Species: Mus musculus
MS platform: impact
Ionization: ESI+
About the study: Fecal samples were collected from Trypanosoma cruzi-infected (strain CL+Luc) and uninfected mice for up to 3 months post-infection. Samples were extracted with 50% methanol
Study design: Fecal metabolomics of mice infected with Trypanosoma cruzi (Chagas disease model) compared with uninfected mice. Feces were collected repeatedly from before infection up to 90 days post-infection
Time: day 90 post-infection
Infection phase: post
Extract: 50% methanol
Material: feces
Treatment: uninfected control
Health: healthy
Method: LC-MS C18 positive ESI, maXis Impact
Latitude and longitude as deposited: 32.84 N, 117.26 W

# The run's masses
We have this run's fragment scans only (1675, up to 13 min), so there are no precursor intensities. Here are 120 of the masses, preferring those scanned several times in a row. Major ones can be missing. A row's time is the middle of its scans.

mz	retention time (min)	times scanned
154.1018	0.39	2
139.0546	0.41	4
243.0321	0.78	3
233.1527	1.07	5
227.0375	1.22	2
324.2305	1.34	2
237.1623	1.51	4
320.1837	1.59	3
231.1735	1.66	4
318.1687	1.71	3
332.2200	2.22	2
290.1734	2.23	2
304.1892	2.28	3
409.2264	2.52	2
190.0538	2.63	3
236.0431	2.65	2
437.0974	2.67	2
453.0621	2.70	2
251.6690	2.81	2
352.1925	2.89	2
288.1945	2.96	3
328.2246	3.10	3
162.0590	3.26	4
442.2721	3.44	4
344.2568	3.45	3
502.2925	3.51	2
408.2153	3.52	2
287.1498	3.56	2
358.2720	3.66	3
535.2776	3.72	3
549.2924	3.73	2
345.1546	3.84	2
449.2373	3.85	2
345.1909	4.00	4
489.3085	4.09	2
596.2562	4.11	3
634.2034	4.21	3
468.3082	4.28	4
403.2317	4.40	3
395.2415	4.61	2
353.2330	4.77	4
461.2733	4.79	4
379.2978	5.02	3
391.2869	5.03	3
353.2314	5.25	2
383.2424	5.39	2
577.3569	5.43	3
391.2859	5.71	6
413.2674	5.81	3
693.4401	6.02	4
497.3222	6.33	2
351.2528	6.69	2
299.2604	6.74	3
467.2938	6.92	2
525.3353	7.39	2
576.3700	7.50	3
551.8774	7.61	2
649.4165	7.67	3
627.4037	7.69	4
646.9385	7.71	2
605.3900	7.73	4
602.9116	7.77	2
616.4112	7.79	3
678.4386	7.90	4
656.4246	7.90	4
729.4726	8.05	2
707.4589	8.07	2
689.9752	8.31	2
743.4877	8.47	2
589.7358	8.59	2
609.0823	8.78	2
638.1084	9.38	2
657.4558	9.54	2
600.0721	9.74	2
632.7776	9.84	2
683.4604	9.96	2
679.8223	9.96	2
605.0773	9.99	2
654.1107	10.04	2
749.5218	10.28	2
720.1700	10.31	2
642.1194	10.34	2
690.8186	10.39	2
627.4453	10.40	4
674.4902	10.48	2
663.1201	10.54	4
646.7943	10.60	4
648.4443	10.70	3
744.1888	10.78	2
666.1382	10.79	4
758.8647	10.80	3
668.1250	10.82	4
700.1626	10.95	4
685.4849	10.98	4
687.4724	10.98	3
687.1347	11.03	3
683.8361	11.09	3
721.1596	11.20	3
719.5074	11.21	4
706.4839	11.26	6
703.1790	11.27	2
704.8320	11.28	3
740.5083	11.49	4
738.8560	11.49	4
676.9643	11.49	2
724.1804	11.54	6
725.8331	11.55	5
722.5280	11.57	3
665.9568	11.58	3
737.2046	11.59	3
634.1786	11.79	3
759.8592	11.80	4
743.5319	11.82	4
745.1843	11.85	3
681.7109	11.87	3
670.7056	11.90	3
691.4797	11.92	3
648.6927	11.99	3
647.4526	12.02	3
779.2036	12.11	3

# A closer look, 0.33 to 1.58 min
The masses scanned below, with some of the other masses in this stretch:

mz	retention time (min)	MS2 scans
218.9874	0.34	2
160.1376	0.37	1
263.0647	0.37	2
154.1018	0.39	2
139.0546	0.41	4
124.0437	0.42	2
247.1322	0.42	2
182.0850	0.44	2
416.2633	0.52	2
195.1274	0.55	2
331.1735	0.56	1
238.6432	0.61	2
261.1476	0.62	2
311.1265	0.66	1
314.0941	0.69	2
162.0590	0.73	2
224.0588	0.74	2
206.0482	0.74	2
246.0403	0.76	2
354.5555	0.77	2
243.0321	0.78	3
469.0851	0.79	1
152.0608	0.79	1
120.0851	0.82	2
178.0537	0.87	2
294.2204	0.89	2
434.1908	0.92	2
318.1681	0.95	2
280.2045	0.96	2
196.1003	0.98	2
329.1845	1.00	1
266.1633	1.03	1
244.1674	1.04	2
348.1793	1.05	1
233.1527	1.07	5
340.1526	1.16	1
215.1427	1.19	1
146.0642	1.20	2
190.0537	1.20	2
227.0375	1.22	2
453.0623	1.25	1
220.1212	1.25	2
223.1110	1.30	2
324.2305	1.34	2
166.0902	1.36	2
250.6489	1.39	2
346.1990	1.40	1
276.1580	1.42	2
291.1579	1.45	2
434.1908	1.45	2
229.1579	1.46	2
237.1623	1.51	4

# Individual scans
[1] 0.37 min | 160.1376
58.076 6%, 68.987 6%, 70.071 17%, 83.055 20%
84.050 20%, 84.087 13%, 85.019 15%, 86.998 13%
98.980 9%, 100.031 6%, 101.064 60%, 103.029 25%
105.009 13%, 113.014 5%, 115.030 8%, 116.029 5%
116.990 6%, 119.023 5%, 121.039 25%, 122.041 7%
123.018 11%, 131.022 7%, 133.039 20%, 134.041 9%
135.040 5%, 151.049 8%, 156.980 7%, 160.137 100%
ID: Precursor loses C3H9N to 101.064.

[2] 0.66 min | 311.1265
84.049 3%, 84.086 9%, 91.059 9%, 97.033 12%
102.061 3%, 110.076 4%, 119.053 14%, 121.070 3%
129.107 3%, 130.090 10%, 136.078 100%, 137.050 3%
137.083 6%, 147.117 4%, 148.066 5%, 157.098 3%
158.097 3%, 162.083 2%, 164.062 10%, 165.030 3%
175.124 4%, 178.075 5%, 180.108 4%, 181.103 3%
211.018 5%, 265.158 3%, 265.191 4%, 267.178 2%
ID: Tentative composition C14H19N2O6+. (p = 0.58). Likely class: Carboxylic acids and derivatives.
Fragment ions: m/z 136.078 C8H10NO+
Chance of each structure for C14H18N2O6 [M+H]+: tyrosylglutamic acid, NC(Cc1ccc(O)cc1)C(=O)NC(CCC(=O)O)C(=O)O: 0.32; none of these: 0.68

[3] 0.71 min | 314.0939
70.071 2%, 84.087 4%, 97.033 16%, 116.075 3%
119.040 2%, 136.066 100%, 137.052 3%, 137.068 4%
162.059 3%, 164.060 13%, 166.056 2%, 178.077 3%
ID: [M+H]+ of C11H15N5O4S; best candidate, uncertain: 5'-Deoxy-5'-(methylsulfinyl)adenosine, C[S+]([O-])CC1OC(n2cnc3c(N)ncnc32)C(O)C1O. (p = 0.69). Likely class: 5'-deoxyribonucleosides.
Chance of each structure for C11H15N5O4S [M+H]+: 5'-Deoxy-5'-(methylsulfinyl)adenosine, C[S+]([O-])CC1OC(n2cnc3c(N)ncnc32)C(O)C1O: 0.69; none of these: 0.31

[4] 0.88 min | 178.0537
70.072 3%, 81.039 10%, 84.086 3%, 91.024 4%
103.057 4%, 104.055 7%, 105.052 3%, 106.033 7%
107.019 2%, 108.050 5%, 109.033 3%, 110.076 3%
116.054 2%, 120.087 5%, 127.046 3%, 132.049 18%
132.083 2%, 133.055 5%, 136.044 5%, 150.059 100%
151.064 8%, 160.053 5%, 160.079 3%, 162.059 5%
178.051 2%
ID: [M+H]+ of C6H11NO3S; best candidate, uncertain: N-formyl-l-methionine, CSCCC(NC=O)C(=O)O. (p = 0.59).
Fragment ions: m/z 150.059 C5H12NO2S+; m/z 136.044 C4H10NO2S+; m/z 132.049 C5H10NOS+; m/z 108.050 C3H10NOS+; m/z 106.033 C3H8NOS+; m/z 104.055 C4H10NS+
Chance of each structure for C6H11NO3S [M+H]+: N-formyl-l-methionine, CSCCC(NC=O)C(=O)O: 0.59; none of these: 0.41

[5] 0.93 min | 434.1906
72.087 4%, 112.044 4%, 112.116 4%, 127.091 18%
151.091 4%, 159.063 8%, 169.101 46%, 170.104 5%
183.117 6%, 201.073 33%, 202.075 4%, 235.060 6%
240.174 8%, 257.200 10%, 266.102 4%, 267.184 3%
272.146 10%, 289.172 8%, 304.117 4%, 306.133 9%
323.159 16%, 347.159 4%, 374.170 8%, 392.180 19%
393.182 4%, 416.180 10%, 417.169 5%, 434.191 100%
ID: C17H32N5O4S2+; most likely C17H31N5O4S2 as [M+H]+. No structure assigned. (p = 0.84). Likely class: Carboxylic acids and derivatives.
Fragment ions: m/z 434.191 C17H32N5O4S2+ precursor; m/z 417.169 C17H29N4O4S2+; m/z 416.180 C17H30N5O3S2+; m/z 392.180 C15H30N5O3S2+; m/z 374.170 C15H28N5O2S2+; m/z 323.159 C12H27N4O2S2+; m/z 306.133 C12H24N3O2S2+; m/z 304.117 C12H22N3O2S2+; m/z 289.172 C12H25N4O2S+; m/z 272.146 C12H22N3O2S+; m/z 266.102 C9H20N3O2S2+; m/z 183.117 C14H15+; m/z 169.101 C13H13+; m/z 151.091 C5H15N2OS+

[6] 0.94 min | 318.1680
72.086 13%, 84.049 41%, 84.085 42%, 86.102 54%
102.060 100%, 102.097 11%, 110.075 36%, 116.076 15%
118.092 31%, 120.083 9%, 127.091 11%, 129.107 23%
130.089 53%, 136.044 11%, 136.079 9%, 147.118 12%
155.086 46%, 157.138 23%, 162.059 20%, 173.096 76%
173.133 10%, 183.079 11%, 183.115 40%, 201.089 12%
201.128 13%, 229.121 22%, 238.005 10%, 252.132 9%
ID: Ion formula C13H24N3O6+; adduct and structure open. A better scan would help confirm this. Much of the strong signal is not assigned to this ion.

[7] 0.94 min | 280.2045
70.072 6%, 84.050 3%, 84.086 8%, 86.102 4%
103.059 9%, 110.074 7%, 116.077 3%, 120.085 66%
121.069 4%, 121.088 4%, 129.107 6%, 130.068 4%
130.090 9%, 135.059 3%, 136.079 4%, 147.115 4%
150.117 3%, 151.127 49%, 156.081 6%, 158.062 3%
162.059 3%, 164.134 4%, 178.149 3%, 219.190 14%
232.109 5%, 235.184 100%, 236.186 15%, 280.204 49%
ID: Tentative composition C15H26N3O2+.

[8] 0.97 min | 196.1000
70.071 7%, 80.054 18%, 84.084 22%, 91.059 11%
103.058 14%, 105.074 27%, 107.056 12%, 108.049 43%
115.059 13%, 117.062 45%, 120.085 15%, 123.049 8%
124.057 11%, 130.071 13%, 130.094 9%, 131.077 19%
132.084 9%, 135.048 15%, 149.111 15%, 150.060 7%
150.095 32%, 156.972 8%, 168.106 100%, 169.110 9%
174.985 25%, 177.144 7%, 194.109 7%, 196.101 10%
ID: Precursor loses CO to 168.106, CH2O2 to 150.095.

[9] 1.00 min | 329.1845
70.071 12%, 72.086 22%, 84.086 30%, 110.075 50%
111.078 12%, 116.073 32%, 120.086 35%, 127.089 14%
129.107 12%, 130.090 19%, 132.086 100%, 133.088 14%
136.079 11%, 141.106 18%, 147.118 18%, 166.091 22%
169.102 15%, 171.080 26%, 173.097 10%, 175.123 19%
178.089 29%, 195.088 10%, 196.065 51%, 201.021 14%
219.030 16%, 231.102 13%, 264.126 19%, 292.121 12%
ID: Tentative composition C17H26N2NaO3+. Another ion of the same compound would help confirm this.

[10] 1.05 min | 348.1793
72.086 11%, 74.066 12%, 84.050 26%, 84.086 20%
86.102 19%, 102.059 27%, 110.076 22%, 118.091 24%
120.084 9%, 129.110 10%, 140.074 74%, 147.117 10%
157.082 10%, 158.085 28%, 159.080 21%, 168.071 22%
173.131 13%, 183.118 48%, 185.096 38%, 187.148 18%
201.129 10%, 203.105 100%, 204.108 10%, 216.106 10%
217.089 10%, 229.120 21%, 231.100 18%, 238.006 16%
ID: C14H26N3O7+; most likely C14H25N3O7 as [M+H]+. No structure assigned.

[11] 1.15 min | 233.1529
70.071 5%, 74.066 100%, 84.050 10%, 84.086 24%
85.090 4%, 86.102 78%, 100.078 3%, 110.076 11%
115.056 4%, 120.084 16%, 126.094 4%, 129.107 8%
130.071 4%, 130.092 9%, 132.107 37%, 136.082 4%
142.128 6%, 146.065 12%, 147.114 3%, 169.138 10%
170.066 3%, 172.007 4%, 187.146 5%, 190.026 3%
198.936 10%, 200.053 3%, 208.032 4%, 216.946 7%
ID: Tentative composition C10H21N2O4+. A better scan would help confirm this. Much of the strong signal is not assigned to this ion.

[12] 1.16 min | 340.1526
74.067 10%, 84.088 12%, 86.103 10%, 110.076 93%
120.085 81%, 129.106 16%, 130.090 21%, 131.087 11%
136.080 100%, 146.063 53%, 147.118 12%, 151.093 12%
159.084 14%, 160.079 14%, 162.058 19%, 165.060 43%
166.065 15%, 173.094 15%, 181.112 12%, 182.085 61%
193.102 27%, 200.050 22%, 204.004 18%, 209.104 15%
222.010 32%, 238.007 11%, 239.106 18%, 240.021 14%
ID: No confident match or formula.

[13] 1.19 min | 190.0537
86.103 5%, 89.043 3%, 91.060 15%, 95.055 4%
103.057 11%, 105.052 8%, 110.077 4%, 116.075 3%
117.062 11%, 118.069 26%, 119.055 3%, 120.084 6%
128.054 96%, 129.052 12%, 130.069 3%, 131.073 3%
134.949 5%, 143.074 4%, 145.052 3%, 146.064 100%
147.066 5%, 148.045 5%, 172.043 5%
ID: Precursor loses CO2 to 146.064. Formula candidates: C7H12NO3S+, score 0.92. Top candidate: [M+H]+ of C7H11NO3S. If C7H12NO3S+: assigned product ions: 172.043 C7H10NO2S+, 146.064 C6H12NOS+, 128.054 C6H10NS+, 118.069 C5H12NS+, 103.057 C5H11S+, 91.060 C4H11S+.

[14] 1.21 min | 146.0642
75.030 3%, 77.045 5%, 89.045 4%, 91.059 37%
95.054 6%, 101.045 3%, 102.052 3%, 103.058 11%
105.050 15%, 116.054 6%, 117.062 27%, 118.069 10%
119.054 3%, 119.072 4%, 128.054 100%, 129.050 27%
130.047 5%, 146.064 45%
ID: Tentative composition C6H12NOS+. A better scan would help confirm this. (p = 0.82).
Fragment ions: m/z 146.064 C6H12NOS+ precursor; m/z 128.054 C6H10NS+; m/z 118.069 C5H12NS+; m/z 116.054 C5H10NS+; m/z 103.058 C5H11S+; m/z 91.059 C4H11S+

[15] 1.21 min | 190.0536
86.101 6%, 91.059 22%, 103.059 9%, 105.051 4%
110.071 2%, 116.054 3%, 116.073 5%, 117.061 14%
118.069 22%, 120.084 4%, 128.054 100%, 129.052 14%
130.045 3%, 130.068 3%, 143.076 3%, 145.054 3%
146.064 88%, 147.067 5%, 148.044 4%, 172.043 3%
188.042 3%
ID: The ion is best explained as C7H12NO3S+.
Fragment ions: m/z 146.064 C6H12NOS+; m/z 128.054 C6H10NS+; m/z 118.069 C5H12NS+; m/z 103.059 C5H11S+; m/z 91.059 C4H11S+

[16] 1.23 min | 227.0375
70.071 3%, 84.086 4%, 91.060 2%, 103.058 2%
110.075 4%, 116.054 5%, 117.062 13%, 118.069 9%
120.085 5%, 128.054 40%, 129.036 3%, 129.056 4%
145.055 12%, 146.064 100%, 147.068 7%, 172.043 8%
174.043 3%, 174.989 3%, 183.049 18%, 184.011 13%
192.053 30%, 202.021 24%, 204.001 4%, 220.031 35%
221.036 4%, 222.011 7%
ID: Likely calcium adduct ion: CaC8H10N3ONa+. (p = 0.55)

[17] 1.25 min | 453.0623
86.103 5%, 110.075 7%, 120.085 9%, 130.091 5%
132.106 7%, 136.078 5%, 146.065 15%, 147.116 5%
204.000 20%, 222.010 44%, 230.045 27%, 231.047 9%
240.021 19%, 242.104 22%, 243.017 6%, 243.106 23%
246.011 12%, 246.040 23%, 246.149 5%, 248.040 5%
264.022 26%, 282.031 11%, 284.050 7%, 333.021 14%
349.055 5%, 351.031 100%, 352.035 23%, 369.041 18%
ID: Formula candidates: C18H17N2O10S+, score 0.20.

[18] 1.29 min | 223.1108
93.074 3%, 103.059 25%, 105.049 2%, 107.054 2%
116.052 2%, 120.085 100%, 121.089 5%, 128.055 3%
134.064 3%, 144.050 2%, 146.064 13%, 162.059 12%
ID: Formula candidates: C8H19N2O3S+, score 0.13.

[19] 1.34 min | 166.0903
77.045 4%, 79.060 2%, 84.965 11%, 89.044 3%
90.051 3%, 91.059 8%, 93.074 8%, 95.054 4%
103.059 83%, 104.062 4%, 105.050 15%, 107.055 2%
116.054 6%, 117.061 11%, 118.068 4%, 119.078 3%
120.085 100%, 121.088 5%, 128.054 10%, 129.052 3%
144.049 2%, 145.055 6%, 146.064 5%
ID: Precursor loses CH2O2 to 120.085. Formula candidates: C6H16NO2S+, score 0.75. Top candidate: [M+H]+ of C6H15NO2S. If C6H16NO2S+: assigned product ions: 120.085 C5H14NS+, 116.054 C5H10NS+, 103.059 C5H11S+, 91.059 C4H11S+.

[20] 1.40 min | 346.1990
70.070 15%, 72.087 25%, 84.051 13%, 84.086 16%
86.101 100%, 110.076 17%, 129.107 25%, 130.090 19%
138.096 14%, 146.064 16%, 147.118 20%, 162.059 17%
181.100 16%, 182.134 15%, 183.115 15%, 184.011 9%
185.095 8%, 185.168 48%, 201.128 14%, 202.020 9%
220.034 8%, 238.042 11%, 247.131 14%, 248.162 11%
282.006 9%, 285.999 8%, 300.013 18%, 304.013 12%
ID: Ion formula C15H28N3O6+; adduct and structure open. A better scan would help confirm this. Much of the strong signal is not assigned to this ion.

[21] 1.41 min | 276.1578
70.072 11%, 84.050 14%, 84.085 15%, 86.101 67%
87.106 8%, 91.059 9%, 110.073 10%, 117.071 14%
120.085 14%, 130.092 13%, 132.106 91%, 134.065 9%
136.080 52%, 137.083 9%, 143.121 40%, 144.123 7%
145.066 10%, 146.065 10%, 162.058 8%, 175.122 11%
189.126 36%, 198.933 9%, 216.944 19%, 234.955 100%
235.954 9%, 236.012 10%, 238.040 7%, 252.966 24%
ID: Not annotated.

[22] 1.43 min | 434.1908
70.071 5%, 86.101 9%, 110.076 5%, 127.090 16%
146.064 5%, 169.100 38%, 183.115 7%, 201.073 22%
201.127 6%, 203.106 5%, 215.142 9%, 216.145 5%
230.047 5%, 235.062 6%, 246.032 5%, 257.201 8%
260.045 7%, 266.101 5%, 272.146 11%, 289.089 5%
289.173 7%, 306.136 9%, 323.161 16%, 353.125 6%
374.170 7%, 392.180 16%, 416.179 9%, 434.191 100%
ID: C17H32N5O4S2+; most likely C17H31N5O4S2 as [M+H]+. No structure assigned. A better scan would help confirm this. (p = 0.78).
Fragment ions: m/z 434.191 C17H32N5O4S2+ precursor; m/z 416.179 C17H30N5O3S2+; m/z 392.180 C15H30N5O3S2+; m/z 374.170 C15H28N5O2S2+; m/z 323.161 C12H27N4O2S2+; m/z 289.173 C12H25N4O2S+; m/z 266.101 C9H20N3O2S2+; m/z 260.045 C7H10N5O4S+; m/z 246.032 C6H8N5O4S+; m/z 216.145 C8H18N5O2+; m/z 215.142 C10H19N2O3+; m/z 183.115 C9H15N2O2+; m/z 146.064 C6H12NOS+

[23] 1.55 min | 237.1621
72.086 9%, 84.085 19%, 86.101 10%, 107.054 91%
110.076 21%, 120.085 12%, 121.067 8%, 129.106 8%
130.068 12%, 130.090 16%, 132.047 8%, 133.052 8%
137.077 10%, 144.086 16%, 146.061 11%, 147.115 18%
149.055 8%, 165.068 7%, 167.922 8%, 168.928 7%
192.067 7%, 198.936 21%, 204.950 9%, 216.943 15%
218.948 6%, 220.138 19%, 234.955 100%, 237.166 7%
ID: Tentative composition C13H21N2O2+. This spectrum alone may not be enough to confirm it. Much of the strong signal is not assigned to this ion.

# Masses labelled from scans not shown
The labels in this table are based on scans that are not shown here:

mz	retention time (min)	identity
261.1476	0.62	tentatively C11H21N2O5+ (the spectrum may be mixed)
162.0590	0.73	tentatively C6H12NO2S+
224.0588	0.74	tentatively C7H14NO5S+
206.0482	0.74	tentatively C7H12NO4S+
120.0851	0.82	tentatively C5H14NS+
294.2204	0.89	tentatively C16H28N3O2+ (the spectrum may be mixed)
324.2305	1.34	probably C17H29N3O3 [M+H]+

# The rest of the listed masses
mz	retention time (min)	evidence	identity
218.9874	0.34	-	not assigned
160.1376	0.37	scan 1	not assigned
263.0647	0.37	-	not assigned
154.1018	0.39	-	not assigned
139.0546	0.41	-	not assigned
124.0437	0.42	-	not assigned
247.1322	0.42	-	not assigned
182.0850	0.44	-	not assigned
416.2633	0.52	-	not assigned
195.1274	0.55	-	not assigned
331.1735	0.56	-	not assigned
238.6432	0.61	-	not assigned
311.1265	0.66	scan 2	tentatively C14H19N2O6+
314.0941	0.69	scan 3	tentatively 5'-Deoxy-5'-(methylsulfinyl)adenosine, C11H15N5O4S [M+H]+
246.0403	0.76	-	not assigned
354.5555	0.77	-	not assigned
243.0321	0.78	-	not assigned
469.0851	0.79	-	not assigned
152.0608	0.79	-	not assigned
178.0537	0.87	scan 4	tentatively N-formyl-l-methionine, C6H11NO3S [M+H]+
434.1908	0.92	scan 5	probably C17H31N5O4S2 [M+H]+
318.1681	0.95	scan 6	probably C13H24N3O6+ (the spectrum may be mixed)
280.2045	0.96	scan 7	tentatively C15H26N3O2+
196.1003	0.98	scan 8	not assigned
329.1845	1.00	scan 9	tentatively C17H26N2NaO3+
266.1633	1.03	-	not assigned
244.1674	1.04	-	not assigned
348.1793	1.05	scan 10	probably C14H25N3O7 [M+H]+
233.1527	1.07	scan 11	tentatively C10H21N2O4+ (the spectrum may be mixed)
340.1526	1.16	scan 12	not assigned
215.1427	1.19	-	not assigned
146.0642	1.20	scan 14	tentatively C6H12NOS+
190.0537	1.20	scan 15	C7H12NO3S+
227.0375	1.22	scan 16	probably a calcium adduct ion
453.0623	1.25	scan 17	not assigned
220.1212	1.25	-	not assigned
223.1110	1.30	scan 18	not assigned
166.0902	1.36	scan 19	not assigned
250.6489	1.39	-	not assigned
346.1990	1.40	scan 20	probably C15H28N3O6+ (the spectrum may be mixed)
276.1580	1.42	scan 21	not assigned
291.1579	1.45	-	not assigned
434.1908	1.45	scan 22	probably C17H31N5O4S2 [M+H]+
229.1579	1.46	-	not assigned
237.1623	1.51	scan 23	tentatively C13H21N2O2+ (the spectrum may be mixed)